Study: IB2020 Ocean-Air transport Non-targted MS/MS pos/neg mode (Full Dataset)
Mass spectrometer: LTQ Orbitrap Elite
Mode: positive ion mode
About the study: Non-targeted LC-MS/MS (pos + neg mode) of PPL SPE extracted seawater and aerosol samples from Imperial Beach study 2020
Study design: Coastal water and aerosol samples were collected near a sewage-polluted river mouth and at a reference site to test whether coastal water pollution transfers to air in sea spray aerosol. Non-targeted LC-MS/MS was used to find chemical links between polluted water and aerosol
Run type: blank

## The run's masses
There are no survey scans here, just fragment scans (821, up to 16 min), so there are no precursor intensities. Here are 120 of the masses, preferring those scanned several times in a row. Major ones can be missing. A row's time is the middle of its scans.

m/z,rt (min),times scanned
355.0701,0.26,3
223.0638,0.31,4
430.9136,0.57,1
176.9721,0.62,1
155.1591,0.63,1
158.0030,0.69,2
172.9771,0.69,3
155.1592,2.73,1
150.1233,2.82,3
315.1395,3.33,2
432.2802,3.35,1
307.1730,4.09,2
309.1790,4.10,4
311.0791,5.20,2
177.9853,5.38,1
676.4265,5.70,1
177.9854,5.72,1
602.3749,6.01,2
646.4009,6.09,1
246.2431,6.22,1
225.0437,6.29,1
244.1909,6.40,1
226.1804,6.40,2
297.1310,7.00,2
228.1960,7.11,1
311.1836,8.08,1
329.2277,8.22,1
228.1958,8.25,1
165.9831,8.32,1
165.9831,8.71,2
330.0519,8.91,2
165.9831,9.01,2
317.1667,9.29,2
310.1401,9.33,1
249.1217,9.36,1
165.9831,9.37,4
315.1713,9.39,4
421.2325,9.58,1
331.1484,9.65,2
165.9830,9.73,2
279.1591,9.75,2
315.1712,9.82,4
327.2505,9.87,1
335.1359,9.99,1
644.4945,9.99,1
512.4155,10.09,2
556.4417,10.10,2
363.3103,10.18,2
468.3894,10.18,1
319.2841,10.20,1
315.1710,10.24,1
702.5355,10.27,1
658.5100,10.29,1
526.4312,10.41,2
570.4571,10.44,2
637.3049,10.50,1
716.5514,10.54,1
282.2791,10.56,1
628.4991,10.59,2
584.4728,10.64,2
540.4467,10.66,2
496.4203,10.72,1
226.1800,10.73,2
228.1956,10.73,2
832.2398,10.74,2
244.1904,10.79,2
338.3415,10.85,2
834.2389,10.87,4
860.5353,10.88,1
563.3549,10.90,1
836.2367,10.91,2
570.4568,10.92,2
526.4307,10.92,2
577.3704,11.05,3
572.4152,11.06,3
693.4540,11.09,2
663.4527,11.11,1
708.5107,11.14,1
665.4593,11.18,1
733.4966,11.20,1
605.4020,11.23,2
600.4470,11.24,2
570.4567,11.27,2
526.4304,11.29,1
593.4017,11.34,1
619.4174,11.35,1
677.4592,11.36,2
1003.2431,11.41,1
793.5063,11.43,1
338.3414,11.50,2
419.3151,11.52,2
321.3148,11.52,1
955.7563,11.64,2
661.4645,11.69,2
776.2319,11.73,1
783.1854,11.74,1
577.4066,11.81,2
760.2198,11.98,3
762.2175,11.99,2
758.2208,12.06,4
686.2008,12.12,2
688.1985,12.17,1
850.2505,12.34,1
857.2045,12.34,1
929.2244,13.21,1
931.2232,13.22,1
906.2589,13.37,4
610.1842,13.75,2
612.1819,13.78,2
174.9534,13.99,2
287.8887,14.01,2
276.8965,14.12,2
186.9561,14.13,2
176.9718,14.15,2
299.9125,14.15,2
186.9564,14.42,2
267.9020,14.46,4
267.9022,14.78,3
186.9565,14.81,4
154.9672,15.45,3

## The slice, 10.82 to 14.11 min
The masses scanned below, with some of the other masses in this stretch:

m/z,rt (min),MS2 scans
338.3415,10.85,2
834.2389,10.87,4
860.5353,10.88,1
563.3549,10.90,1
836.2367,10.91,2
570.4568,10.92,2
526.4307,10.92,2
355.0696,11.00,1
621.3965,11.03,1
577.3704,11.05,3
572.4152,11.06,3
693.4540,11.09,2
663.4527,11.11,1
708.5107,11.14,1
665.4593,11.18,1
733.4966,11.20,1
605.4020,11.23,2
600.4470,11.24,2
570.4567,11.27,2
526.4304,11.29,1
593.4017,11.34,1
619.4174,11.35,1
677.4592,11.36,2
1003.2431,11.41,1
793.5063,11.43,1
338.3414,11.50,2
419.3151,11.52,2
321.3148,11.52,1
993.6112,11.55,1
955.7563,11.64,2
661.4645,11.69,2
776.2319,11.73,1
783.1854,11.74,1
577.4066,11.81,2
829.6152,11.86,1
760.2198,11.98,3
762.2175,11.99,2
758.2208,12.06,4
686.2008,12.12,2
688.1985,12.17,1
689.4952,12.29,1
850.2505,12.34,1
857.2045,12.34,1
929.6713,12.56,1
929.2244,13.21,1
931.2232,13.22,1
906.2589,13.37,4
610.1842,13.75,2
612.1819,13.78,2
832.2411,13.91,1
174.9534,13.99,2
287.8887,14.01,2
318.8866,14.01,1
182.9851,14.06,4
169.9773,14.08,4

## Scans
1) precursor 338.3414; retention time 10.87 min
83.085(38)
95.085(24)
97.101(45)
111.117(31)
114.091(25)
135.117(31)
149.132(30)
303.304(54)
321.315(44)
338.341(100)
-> Lipid FA 22:1 amide (C22H43NO, [M+H]+), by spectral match.
Assigned peaks:
83.085 C6H11+
95.085 C7H11+
97.101 C7H13+
111.117 C8H15+
114.091 C6H12NO+
135.117 C10H15+
149.132 C11H17+
303.304 C22H39+
321.315 C22H41O+
338.341 precursor

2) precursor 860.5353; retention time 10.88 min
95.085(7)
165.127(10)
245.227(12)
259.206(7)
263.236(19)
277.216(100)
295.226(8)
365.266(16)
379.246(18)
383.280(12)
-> Not annotated.

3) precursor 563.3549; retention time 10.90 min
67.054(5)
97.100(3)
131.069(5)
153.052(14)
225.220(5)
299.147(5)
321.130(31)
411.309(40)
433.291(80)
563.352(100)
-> Ion C30H52NaO8+, likely [M+Na]+ of C30H52O8; structure open. Likely class: Glycerolipids.
Assigned peaks:
67.054 C5H7+
97.100 C7H13+
131.069 C6H11O3+
153.052 C6H10NaO3+
225.220 C15H29O+
321.130 C15H22NaO6+
563.352 precursor

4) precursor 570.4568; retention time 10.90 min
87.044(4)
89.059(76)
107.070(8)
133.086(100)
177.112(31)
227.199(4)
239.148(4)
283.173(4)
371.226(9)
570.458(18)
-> Ion C29H64NO9+, likely [M+NH4]+ of C29H60O9; structure open. Likely class: Organooxygen compounds.
Assigned peaks:
87.044 C4H7O2+
89.059 C4H9O2+
107.070 C4H11O3+
133.086 C6H13O3+
177.112 C8H17O4+
227.199 C14H27O2+
283.173 C12H27O7+
371.226 C16H35O9+
570.458 precursor
Candidates for C29H60O9 [M+NH4]+, with the chance of each:
CCCCCCCCCCCC(C)OCCOCCOCCOCCOCCOCCOCCOCCO (0.26)
CCCCCCCCCCCCCOCCOCCOCCOCCOCCOCCOCCOCCO (0.14)
CCCCCCCCCCC(CC)OCCOCCOCCOCCOCCOCCOCCOCCO (in silico) (0.04)
CCCCCCC(CCCCCC)OCCOCCOCCOCCOCCOCCOCCOCCO (in silico) (0.03)
none of these (0.53)

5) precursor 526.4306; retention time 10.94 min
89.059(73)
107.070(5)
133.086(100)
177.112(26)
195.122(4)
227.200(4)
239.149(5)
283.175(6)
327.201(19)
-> Ion C27H60NO8+, likely [M+NH4]+ of C27H56O8; structure open. Likely class: Organooxygen compounds.
Assigned peaks:
107.070 C4H11O3+
227.200 C14H27O2+
239.149 C10H23O6+
283.175 C12H27O7+
327.201 C14H31O8+
Candidates for C27H56O8 [M+NH4]+, with the chance of each:
CCCCCCCCCCCCCOCCOCCOCCOCCOCCOCCOCCO (0.19)
CCCCCCCCCCCC(C)OCCOCCOCCOCCOCCOCCOCCO (in silico) (0.10)
none of these (0.71)

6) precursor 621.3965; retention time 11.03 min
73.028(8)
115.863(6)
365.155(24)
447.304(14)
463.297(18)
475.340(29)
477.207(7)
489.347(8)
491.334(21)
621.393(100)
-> The ion is C30H62KO10+. Another ion of the same compound would help confirm this.

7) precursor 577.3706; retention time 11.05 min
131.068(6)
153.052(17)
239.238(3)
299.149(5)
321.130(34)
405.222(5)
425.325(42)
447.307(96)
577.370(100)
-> Tentative composition C31H54NaO8+.
Assigned peaks:
153.052 C6H10NaO3+
299.149 C15H23O6+
321.130 C15H22NaO6+
405.222 C21H34NaO6+
425.325 C25H45O5+
577.370 precursor

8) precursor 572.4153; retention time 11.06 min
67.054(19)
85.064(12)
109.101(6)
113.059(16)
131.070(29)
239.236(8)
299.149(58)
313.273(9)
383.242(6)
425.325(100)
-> Tentative composition C31H58NO8+.
Assigned peaks:
67.054 C5H7+
85.064 C5H9O+
109.101 C8H13+
113.059 C6H9O2+
131.070 C6H11O3+
239.236 C16H31O+
299.149 C15H23O6+
313.273 C19H37O3+
383.242 C21H35O6+
425.325 C25H45O5+

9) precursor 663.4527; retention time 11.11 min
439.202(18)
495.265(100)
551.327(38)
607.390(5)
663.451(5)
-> Neutral formula C42H63O4P ([M+H]+); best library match Tris(2,4-di-tert-butylphenyl)phosphate, SMILES CC(C)(C)c1cc(C(C)(C)C)ccc1OP(=O)(Oc1ccc(C(C)(C)C)cc1C(C)(C)C)Oc1ccc(C(C)(C)C)cc1C(C)(C)C. A positional isomer or stereoisomer could give the same spectrum.
Assigned peaks:
439.202 C26H32O4P+
495.265 C30H40O4P+
551.327 C34H48O4P+
607.390 C38H56O4P+
663.451 precursor

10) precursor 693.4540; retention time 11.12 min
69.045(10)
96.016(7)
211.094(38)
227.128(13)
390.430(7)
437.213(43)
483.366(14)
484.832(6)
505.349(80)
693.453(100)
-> Tentative composition C37H66NaO10+.
Assigned peaks:
227.128 C12H19O4+
437.213 C21H34NaO8+
693.453 precursor

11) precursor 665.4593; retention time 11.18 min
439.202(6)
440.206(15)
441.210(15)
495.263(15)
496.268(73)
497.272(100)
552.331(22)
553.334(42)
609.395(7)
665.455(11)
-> Tentative composition C42H64O4P+. What was isolated is the M+2 isotope of that ion.

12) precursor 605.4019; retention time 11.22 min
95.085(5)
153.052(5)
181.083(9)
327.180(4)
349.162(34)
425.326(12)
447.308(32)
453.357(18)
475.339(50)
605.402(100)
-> Tentative composition C33H58NaO8+.
Assigned peaks:
95.085 C7H11+
153.052 C6H10NaO3+
181.083 C8H14NaO3+
327.180 C17H27O6+
349.162 C17H26NaO6+
425.326 C25H45O5+
453.357 C27H49O5+
605.402 precursor

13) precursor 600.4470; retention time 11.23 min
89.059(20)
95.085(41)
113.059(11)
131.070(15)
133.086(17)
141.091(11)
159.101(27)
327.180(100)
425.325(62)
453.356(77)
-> Tentative composition C33H62NO8+.
Assigned peaks:
95.085 C7H11+
113.059 C6H9O2+
131.070 C6H11O3+
141.091 C8H13O2+
159.101 C8H15O3+
327.180 C17H27O6+
425.325 C25H45O5+
453.356 C27H49O5+

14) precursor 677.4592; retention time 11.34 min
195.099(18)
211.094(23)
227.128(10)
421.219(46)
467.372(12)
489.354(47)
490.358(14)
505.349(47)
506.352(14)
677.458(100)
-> Tentative composition C37H66NaO9+.
Assigned peaks:
195.099 C9H16NaO3+
211.094 C9H16NaO4+
227.128 C12H19O4+
421.219 C21H34NaO7+
467.372 C28H51O5+
677.458 precursor

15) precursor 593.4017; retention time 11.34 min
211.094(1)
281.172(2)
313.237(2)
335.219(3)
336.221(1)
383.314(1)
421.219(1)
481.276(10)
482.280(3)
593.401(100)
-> Ion C32H58NaO8+, likely [M+Na]+ of C32H58O8; structure open. Likely class: Fatty Acyls.
Assigned peaks:
211.094 C9H16NaO4+
313.237 C18H33O4+
421.219 C21H34NaO7+
481.276 C24H42NaO8+
593.401 precursor

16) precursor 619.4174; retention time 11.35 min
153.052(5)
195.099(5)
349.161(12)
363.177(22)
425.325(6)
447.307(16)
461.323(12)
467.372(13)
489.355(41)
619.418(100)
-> Tentative composition C34H60NaO8+.
Assigned peaks:
153.052 C6H10NaO3+
349.161 C17H26NaO6+
363.177 C18H28NaO6+
425.325 C25H45O5+
619.418 precursor

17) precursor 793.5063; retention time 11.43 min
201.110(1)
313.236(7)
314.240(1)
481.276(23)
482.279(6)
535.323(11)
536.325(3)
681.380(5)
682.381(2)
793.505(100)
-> Tentative composition C42H74NaO12+.
Assigned peaks:
201.110 C8H18NaO4+
313.236 C18H33O4+
681.380 C34H58NaO12+
793.505 precursor
Candidates for C42H74O12 [M+Na]+, with the chance of each:
CCCCC(CC)COC(=O)CCCCC(=O)OCC(C)COC(=O)CCCCC(=O)OCC(C)COC(=O)CCCCC(=O)OCC(CC)CCCC (in silico) (0.11)
none of these (0.89)

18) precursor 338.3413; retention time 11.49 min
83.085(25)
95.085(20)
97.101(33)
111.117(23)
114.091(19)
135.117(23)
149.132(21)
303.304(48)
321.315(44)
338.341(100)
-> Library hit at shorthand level: FA 22:1 amide | C22H43NO | [M+H]+. Belongs to fatty acid amide.
Assigned peaks:
83.085 C6H11+
95.085 C7H11+
97.101 C7H13+
111.117 C8H15+
114.091 C6H12NO+
135.117 C10H15+
149.132 C11H17+
303.304 C22H39+
321.315 C22H41O+
338.341 precursor

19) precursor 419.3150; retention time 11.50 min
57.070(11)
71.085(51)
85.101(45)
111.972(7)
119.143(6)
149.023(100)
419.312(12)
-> Candidate ion formulas, none certain: C26H43O4+, score 0.81. If right, neutral C26H42O4, [M+H]+. Under C26H43O4+: fragments: 149.023 C8H5O3+, 85.101 C6H13+, 71.085 C5H11+, 57.070 C4H9+. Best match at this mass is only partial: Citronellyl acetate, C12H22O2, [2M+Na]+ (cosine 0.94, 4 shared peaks).

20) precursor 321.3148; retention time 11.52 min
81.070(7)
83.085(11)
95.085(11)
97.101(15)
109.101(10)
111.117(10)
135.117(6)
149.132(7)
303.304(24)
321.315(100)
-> Appears at about the same time as scan 18, and together they fit one molecule, C22H43NO, as [M+H]+ there and [M+H-NH3]+ here. That would make the ion C22H41O+.
Assigned peaks:
81.070 C6H9+
83.085 C6H11+
95.085 C7H11+
97.101 C7H13+
109.101 C8H13+
111.117 C8H15+
135.117 C10H15+
149.132 C11H17+
303.304 C22H39+
321.315 precursor

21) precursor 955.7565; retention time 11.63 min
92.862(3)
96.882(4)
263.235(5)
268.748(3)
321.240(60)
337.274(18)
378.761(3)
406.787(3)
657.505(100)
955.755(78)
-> Tentative composition C57H104NaO9+.
Assigned peaks:
337.274 C21H37O3+
955.755 precursor

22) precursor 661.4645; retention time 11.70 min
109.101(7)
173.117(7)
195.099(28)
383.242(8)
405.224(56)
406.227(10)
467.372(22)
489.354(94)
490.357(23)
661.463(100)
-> Tentative composition C37H66NaO8+.
Assigned peaks:
109.101 C8H13+
173.117 C9H17O3+
195.099 C9H16NaO3+
383.242 C21H35O6+
405.224 C21H34NaO6+
661.463 precursor

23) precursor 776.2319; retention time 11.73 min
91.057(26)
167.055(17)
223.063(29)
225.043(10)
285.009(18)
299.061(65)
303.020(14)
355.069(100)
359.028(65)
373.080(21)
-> Likely siloxane background ion.

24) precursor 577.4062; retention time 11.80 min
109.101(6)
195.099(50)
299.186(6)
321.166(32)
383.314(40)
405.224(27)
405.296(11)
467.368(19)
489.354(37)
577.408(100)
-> Ion C32H58NaO7+, likely [M+Na]+ of C32H58O7; structure open. Likely class: Glycerolipids.
Assigned peaks:
109.101 C8H13+
195.099 C9H16NaO3+
299.186 C16H27O5+
321.166 C16H26NaO5+
405.224 C21H34NaO6+
577.408 precursor

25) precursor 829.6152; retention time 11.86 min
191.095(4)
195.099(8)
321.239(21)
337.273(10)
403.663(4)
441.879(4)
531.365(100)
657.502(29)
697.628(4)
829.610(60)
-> Tentative composition C48H86NaO9+.
Assigned peaks:
195.099 C9H16NaO3+
337.273 C21H37O3+
829.610 precursor

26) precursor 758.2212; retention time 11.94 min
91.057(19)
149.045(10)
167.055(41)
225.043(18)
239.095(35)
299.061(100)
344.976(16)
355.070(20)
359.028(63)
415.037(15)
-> Likely siloxane background ion.

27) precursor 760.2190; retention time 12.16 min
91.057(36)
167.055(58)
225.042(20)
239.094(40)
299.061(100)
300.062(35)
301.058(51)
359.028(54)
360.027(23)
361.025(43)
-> Likely siloxane background ion.

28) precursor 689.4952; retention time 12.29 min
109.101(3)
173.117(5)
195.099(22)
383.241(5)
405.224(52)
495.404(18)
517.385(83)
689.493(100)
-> Tentative composition C39H70NaO8+.
Assigned peaks:
109.101 C8H13+
173.117 C9H17O3+
195.099 C9H16NaO3+
405.224 C21H34NaO6+
495.404 C30H55O5+
689.493 precursor

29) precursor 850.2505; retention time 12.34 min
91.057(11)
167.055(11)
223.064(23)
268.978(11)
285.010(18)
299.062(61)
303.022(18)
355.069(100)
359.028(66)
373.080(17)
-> Likely siloxane background ion.

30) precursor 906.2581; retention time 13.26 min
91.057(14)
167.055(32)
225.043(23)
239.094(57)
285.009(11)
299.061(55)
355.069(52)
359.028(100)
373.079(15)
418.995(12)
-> Likely siloxane background ion.

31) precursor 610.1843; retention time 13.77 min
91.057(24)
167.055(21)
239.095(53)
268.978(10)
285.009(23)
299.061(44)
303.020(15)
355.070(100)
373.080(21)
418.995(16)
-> Likely siloxane background ion.

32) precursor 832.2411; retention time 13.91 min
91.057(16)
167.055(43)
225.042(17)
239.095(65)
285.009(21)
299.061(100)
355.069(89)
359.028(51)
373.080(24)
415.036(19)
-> Likely siloxane background ion.

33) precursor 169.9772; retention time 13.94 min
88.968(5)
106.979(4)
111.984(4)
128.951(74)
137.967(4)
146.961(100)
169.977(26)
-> Likely inorganic or metal-containing ion.

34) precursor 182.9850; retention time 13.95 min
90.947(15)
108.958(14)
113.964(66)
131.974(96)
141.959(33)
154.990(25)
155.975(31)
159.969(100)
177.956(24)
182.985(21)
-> Likely inorganic or metal-containing ion.

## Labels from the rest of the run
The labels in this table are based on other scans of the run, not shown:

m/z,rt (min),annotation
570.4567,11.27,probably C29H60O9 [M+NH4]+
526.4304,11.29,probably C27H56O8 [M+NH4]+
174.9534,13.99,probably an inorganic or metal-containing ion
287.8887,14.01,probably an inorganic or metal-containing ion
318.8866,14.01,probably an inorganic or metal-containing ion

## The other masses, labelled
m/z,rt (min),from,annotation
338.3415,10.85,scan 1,"putatively FA 22:1 amide, C22H43NO [M+H]+, usually a lab contaminant"
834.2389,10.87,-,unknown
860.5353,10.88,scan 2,unknown
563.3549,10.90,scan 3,probably C30H52O8 [M+Na]+
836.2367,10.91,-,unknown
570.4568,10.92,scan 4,probably C29H60O9 [M+NH4]+
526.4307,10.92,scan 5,probably C27H56O8 [M+NH4]+
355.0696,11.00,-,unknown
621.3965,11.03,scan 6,probably C30H62KO10+
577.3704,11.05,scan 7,tentatively C31H54NaO8+
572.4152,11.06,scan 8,tentatively C31H58NO8+
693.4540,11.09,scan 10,tentatively C37H66NaO10+
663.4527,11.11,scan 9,"putatively Tris(2,4-di-tert-butylphenyl)phosphate, C42H63O4P [M+H]+, usually a lab contaminant"
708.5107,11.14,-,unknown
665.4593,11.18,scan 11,perhaps an isotope peak of C42H64O4P+
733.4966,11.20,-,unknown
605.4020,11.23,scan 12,tentatively C33H58NaO8+
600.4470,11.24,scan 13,tentatively C33H62NO8+
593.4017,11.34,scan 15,probably C32H58O8 [M+Na]+
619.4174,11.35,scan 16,tentatively C34H60NaO8+
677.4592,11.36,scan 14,tentatively C37H66NaO9+
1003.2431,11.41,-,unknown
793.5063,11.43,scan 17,tentatively C42H74NaO12+
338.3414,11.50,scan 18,"putatively FA 22:1 amide, C22H43NO [M+H]+, usually a lab contaminant"
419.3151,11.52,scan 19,unknown
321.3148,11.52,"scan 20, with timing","probably [M+H-NH3]+ of the molecule that gives 338.3414 (putatively FA 22:1 amide), usually a lab contaminant"
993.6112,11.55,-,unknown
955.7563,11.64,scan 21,tentatively C57H104NaO9+
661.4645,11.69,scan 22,tentatively C37H66NaO8+
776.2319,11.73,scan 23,probably a siloxane background ion
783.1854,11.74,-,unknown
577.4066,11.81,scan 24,probably C32H58O7 [M+Na]+
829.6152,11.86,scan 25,tentatively C48H86NaO9+
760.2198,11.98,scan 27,probably a siloxane background ion
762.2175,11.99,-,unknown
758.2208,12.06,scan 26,probably a siloxane background ion
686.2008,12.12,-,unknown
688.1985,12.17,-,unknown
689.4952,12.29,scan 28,tentatively C39H70NaO8+
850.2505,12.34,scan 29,probably a siloxane background ion
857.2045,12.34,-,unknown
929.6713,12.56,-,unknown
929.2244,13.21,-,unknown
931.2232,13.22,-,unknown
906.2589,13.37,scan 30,probably a siloxane background ion
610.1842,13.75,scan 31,probably a siloxane background ion
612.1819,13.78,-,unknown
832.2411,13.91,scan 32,probably a siloxane background ion
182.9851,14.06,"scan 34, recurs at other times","probably an inorganic or metal-containing ion (perhaps background, or a peak's tail)"
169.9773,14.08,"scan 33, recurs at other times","probably an inorganic or metal-containing ion (perhaps background, or a peak's tail)"

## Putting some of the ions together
- At 11.50 min, 2 masses probably come from one molecule, putatively FA 22:1 amide (C22H43NO), usually a lab contaminant: 338.3414 [M+H]+ and 321.3148 [M+H-NH3]+.